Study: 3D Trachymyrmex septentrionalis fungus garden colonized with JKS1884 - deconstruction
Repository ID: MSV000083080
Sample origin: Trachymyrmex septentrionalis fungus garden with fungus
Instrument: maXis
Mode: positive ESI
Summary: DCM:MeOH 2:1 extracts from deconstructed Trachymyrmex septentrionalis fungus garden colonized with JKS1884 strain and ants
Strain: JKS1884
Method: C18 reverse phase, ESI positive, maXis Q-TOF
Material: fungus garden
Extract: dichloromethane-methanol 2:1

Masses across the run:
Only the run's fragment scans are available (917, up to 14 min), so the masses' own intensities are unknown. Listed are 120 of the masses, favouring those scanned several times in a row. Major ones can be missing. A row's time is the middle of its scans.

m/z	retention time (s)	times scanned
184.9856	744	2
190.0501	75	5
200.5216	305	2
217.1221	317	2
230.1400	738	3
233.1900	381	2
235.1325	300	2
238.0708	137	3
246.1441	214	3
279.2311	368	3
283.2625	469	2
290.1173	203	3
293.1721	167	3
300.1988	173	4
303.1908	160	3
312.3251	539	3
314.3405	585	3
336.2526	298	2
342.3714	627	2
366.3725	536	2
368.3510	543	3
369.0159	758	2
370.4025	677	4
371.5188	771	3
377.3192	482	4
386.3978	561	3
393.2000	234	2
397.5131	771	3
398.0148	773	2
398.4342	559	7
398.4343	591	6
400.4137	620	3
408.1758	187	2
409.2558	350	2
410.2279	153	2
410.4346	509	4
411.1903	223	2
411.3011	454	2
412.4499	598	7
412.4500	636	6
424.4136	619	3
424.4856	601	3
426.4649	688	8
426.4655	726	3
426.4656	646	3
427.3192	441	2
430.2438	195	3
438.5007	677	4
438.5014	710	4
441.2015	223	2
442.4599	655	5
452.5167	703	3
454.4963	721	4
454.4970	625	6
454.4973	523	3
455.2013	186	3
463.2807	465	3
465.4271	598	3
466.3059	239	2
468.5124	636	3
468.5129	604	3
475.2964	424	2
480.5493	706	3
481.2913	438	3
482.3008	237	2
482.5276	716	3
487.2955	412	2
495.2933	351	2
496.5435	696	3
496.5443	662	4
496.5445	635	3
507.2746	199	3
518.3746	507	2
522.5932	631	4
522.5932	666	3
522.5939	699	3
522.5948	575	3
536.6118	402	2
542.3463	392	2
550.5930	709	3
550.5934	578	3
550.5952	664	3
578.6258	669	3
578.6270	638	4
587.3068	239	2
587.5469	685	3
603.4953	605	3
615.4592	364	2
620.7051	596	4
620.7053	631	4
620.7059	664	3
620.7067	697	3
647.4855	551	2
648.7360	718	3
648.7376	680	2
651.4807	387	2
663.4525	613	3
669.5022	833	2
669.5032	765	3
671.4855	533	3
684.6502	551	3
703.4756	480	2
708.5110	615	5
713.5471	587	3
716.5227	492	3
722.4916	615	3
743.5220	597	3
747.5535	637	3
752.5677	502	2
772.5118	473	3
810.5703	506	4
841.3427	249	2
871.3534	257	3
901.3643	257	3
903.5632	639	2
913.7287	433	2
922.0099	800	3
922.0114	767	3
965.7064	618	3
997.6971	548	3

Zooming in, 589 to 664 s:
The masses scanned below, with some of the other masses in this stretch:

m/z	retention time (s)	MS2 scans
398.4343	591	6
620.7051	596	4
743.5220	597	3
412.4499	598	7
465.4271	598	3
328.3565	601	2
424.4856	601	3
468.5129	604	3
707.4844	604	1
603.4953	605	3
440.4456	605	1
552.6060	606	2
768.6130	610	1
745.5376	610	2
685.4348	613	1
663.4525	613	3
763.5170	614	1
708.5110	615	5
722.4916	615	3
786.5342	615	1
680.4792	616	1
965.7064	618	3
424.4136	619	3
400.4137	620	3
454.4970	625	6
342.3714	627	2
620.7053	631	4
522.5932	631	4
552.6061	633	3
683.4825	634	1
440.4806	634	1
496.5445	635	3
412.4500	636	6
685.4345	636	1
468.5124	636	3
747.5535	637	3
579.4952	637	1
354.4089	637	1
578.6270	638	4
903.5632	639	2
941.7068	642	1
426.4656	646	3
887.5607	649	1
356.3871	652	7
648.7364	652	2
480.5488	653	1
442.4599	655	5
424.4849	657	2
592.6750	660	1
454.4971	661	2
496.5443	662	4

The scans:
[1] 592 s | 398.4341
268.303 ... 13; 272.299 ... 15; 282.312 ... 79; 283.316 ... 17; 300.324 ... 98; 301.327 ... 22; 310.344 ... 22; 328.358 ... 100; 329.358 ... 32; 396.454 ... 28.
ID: Tentative composition C26H56NO+. This scan alone may not settle the call.

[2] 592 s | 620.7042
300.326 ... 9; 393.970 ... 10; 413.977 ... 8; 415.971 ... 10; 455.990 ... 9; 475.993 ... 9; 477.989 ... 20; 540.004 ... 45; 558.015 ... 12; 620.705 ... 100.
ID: Reads as inorganic or metal-containing ion. Estimated probability 0.80.

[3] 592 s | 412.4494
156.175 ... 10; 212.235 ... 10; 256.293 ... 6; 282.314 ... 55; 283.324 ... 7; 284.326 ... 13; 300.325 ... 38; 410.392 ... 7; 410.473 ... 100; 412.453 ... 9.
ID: Tentative composition C27H58NO+. This scan alone may not settle the call.

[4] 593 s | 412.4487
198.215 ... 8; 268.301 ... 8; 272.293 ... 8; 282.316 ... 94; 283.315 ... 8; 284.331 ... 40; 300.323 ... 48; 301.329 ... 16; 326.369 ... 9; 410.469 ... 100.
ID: Tentative composition C27H58NO+. This scan alone may not settle the call.

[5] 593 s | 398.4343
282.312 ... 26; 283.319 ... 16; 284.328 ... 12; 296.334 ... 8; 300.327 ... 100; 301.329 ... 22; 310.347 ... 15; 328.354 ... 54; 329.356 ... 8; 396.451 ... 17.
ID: Tentative composition C26H56NO+. This scan alone may not settle the call.

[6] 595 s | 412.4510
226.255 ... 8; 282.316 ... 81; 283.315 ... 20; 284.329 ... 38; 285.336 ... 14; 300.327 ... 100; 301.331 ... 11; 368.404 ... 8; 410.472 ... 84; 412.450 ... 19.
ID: C27H58NO+; most likely C27H58NO as [M]+. No structure assigned. Estimated probability 0.84. Likely class: Organonitrogen compounds. This scan alone may not settle the call.
Fragment ions:
  412.450 C27H58NO+ precursor
  300.327 C19H42NO+
  282.316 C19H40N+

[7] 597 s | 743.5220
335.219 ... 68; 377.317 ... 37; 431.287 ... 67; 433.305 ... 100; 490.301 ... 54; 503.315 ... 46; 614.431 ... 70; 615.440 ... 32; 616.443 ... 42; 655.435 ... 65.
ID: No confident formula. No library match.

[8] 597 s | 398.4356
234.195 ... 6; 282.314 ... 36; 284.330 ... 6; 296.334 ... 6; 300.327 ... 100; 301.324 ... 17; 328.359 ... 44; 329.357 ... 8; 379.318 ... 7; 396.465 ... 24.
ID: Tentative composition C26H56NO+. This scan alone may not settle the call. Estimated probability 0.77.
Fragment ions:
  328.359 C21H46NO+
  300.327 C19H42NO+

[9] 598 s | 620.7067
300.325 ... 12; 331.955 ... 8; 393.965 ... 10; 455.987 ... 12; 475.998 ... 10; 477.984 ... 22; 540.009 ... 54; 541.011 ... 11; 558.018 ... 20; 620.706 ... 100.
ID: Reads as inorganic or metal-containing ion. Estimated probability 0.80.

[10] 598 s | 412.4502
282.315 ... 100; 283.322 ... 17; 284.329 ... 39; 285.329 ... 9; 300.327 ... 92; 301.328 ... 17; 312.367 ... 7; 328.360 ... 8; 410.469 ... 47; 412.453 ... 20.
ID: C27H58NO+; most likely C27H58NO as [M]+. No structure assigned. Estimated probability 0.85. Likely class: Organonitrogen compounds. This scan alone may not settle the call.
Fragment ions:
  412.453 C27H58NO+ precursor
  328.360 C21H46NO+
  300.327 C19H42NO+
  282.315 C19H40N+

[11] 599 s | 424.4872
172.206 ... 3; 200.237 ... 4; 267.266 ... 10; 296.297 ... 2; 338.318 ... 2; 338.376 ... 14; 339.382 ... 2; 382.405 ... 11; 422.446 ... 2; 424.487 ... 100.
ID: Tentative composition C29H62N+.

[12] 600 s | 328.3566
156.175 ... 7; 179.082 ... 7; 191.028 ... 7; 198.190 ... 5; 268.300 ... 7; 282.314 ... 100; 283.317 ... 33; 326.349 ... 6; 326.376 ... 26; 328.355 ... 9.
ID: The ion is C21H46NO+. This scan alone may not settle the call.

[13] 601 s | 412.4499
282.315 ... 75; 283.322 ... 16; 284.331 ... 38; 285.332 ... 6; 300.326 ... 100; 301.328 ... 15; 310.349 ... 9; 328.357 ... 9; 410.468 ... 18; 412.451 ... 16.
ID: Tentative composition C27H58NO+. Estimated probability 0.74.
Fragment ions:
  412.451 C27H58NO+ precursor
  328.357 C21H46NO+
  310.349 C21H44N+
  300.326 C19H42NO+
  284.331 C19H42N+
  282.315 C19H40N+

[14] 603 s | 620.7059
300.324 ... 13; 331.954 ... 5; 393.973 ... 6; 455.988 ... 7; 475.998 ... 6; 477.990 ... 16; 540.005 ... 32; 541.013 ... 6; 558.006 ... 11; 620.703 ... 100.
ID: Reads as inorganic or metal-containing ion. Estimated probability 0.80.

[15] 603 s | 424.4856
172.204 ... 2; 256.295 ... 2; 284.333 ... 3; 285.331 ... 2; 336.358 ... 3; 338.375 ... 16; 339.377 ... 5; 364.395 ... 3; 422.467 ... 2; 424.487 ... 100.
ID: Tentative composition C29H62N+. This scan alone may not settle the call.

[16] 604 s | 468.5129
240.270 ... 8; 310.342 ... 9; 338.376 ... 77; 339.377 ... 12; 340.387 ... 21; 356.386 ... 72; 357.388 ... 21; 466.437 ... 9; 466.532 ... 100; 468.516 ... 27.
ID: Tentative composition C31H66NO+.

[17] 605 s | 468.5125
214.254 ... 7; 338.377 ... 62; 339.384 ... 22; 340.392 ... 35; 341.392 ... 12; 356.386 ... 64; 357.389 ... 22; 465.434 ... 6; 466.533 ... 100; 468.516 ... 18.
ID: Tentative composition C31H66NO+.

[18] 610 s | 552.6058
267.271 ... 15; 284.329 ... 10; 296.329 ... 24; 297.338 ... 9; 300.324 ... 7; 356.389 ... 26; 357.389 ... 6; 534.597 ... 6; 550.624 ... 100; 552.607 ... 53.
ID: Tentative composition C37H78NO+.

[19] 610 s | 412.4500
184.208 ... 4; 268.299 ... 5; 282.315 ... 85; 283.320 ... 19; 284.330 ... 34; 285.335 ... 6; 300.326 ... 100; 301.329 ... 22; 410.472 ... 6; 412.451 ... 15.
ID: C27H58NO+; most likely C27H58NO as [M]+. No structure assigned. Estimated probability 0.83. Likely class: Organonitrogen compounds. This scan alone may not settle the call.
Fragment ions:
  412.451 C27H58NO+ precursor
  300.326 C19H42NO+
  282.315 C19H40N+

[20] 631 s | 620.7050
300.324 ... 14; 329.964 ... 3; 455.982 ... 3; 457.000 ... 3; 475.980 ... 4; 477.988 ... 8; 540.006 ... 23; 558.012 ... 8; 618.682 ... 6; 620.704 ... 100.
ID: Reads as inorganic or metal-containing ion. This scan alone may not settle the call. Estimated probability 0.78.

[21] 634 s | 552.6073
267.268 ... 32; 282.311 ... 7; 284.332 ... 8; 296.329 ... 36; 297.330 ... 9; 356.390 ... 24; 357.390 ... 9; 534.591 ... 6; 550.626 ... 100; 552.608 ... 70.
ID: Tentative composition C37H78NO+.

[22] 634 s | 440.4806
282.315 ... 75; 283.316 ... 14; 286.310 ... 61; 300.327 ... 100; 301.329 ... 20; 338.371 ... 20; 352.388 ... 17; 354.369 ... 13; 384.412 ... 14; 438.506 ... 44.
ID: Tentative composition C29H62NO+. Estimated probability 0.59.
Fragment ions:
  300.327 C19H42NO+
  286.310 C18H40NO+
  282.315 C19H40N+

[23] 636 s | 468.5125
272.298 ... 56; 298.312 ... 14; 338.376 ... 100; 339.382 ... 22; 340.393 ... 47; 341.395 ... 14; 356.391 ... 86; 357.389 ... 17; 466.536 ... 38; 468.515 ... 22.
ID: Tentative composition C31H66NO+.

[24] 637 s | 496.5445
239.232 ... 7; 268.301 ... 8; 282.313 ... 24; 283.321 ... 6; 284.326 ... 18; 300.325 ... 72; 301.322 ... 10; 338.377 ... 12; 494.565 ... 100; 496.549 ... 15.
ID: Tentative composition C33H70NO+. This scan alone may not settle the call.

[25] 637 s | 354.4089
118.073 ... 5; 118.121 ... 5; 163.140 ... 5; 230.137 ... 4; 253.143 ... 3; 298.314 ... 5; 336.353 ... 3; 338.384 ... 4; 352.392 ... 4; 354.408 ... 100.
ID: Tentative composition C24H52N+.

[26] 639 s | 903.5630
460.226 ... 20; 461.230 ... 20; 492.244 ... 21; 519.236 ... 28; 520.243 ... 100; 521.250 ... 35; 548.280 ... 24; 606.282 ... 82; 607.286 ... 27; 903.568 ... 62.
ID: Tentative composition C55H75N4O7+. This spectrum alone may not be enough to confirm it. Estimated probability 0.61.
Fragment ions:
  903.568 C55H75N4O7+ precursor
  606.282 C36H38N4O5+•
  548.280 C36H38NO4+
  520.243 C29H34N3O6+
  519.236 C29H33N3O6+•
  492.244 C35H30N3+
  461.230 C24H33N2O7+

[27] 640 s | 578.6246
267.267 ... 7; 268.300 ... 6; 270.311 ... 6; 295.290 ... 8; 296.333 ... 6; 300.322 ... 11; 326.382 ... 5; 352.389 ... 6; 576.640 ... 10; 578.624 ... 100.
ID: Tentative composition C39H80NO+. This scan alone may not settle the call.

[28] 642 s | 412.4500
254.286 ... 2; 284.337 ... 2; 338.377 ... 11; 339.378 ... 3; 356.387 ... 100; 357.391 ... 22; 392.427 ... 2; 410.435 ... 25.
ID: The ion is C27H58NO+. This scan alone may not settle the call.

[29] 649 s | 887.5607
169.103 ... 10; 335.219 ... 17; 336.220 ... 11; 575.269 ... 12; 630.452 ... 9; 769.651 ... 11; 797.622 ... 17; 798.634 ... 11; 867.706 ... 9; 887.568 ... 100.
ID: Tentative composition C55H75N4O6+. This scan alone may not settle the call.

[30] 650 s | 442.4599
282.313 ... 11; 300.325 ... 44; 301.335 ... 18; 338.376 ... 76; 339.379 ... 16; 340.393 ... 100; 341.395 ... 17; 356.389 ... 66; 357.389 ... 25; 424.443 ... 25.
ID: Tentative composition C28H60NO2+. This scan alone may not settle the call.

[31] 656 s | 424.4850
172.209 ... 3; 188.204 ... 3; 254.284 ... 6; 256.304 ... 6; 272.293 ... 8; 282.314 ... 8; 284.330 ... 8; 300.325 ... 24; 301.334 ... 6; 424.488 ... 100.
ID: Tentative composition C29H62N+. This scan alone may not settle the call.

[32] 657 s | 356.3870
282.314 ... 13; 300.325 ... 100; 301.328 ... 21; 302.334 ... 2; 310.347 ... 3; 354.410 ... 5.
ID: Tentative composition C23H50NO+. May be an in-source fragment.

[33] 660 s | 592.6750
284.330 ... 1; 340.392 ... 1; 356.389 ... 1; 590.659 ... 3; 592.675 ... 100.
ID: Tentative composition C41H86N+.

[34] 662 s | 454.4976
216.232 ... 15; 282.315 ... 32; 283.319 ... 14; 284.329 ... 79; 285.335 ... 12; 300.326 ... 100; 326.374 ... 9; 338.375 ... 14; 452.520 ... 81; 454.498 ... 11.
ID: Tentative composition C30H64NO+. This scan alone may not settle the call.

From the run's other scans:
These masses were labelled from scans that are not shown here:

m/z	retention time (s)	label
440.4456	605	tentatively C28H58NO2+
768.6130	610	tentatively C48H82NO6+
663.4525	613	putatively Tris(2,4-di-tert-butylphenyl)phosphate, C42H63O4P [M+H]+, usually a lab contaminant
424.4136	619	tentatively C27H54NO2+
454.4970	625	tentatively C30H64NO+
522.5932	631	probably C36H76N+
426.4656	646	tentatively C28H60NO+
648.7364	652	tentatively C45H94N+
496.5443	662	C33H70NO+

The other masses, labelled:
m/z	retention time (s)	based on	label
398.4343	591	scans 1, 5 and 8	tentatively C26H56NO+
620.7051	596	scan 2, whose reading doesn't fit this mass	no label
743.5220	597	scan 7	no label
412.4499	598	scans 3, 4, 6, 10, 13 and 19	probably C27H58NO [M]+
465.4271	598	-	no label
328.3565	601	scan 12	probably C21H46NO+
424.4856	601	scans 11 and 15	tentatively C29H62N+
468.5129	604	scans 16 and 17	tentatively C31H66NO+
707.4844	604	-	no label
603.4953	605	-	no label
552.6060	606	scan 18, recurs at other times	tentatively C37H78NO+ (perhaps background, or a peak's tail)
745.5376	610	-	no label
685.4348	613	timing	probably [M+Na]+ of the molecule that gives 663.4525 (putatively Tris(2,4-di-tert-butylphenyl)phosphate), usually a lab contaminant
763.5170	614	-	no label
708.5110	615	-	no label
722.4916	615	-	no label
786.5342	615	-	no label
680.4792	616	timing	probably [M+NH4]+ of the molecule that gives 663.4525 (putatively Tris(2,4-di-tert-butylphenyl)phosphate), usually a lab contaminant
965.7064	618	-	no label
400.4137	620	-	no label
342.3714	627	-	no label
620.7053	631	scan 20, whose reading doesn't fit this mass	no label
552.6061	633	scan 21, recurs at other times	tentatively C37H78NO+ (perhaps background, or a peak's tail)
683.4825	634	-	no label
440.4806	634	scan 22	tentatively C29H62NO+
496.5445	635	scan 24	tentatively C33H70NO+
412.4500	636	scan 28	probably C27H58NO+
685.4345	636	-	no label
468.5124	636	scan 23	tentatively C31H66NO+
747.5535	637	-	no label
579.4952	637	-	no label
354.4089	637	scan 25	tentatively C24H52N+
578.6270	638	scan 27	tentatively C39H80NO+
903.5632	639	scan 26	tentatively C55H75N4O7+
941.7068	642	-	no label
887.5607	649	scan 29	tentatively C55H75N4O6+
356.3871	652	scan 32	tentatively C23H50NO+
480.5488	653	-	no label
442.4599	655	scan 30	tentatively C28H60NO2+
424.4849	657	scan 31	tentatively C29H62N+
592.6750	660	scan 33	tentatively C41H86N+
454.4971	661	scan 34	tentatively C30H64NO+

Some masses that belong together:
- At 613 s, 3 masses probably come from one molecule, putatively Tris(2,4-di-tert-butylphenyl)phosphate (C42H63O4P), usually a lab contaminant: 663.4525 [M+H]+, 685.4348 [M+Na]+ and 680.4792 [M+NH4]+.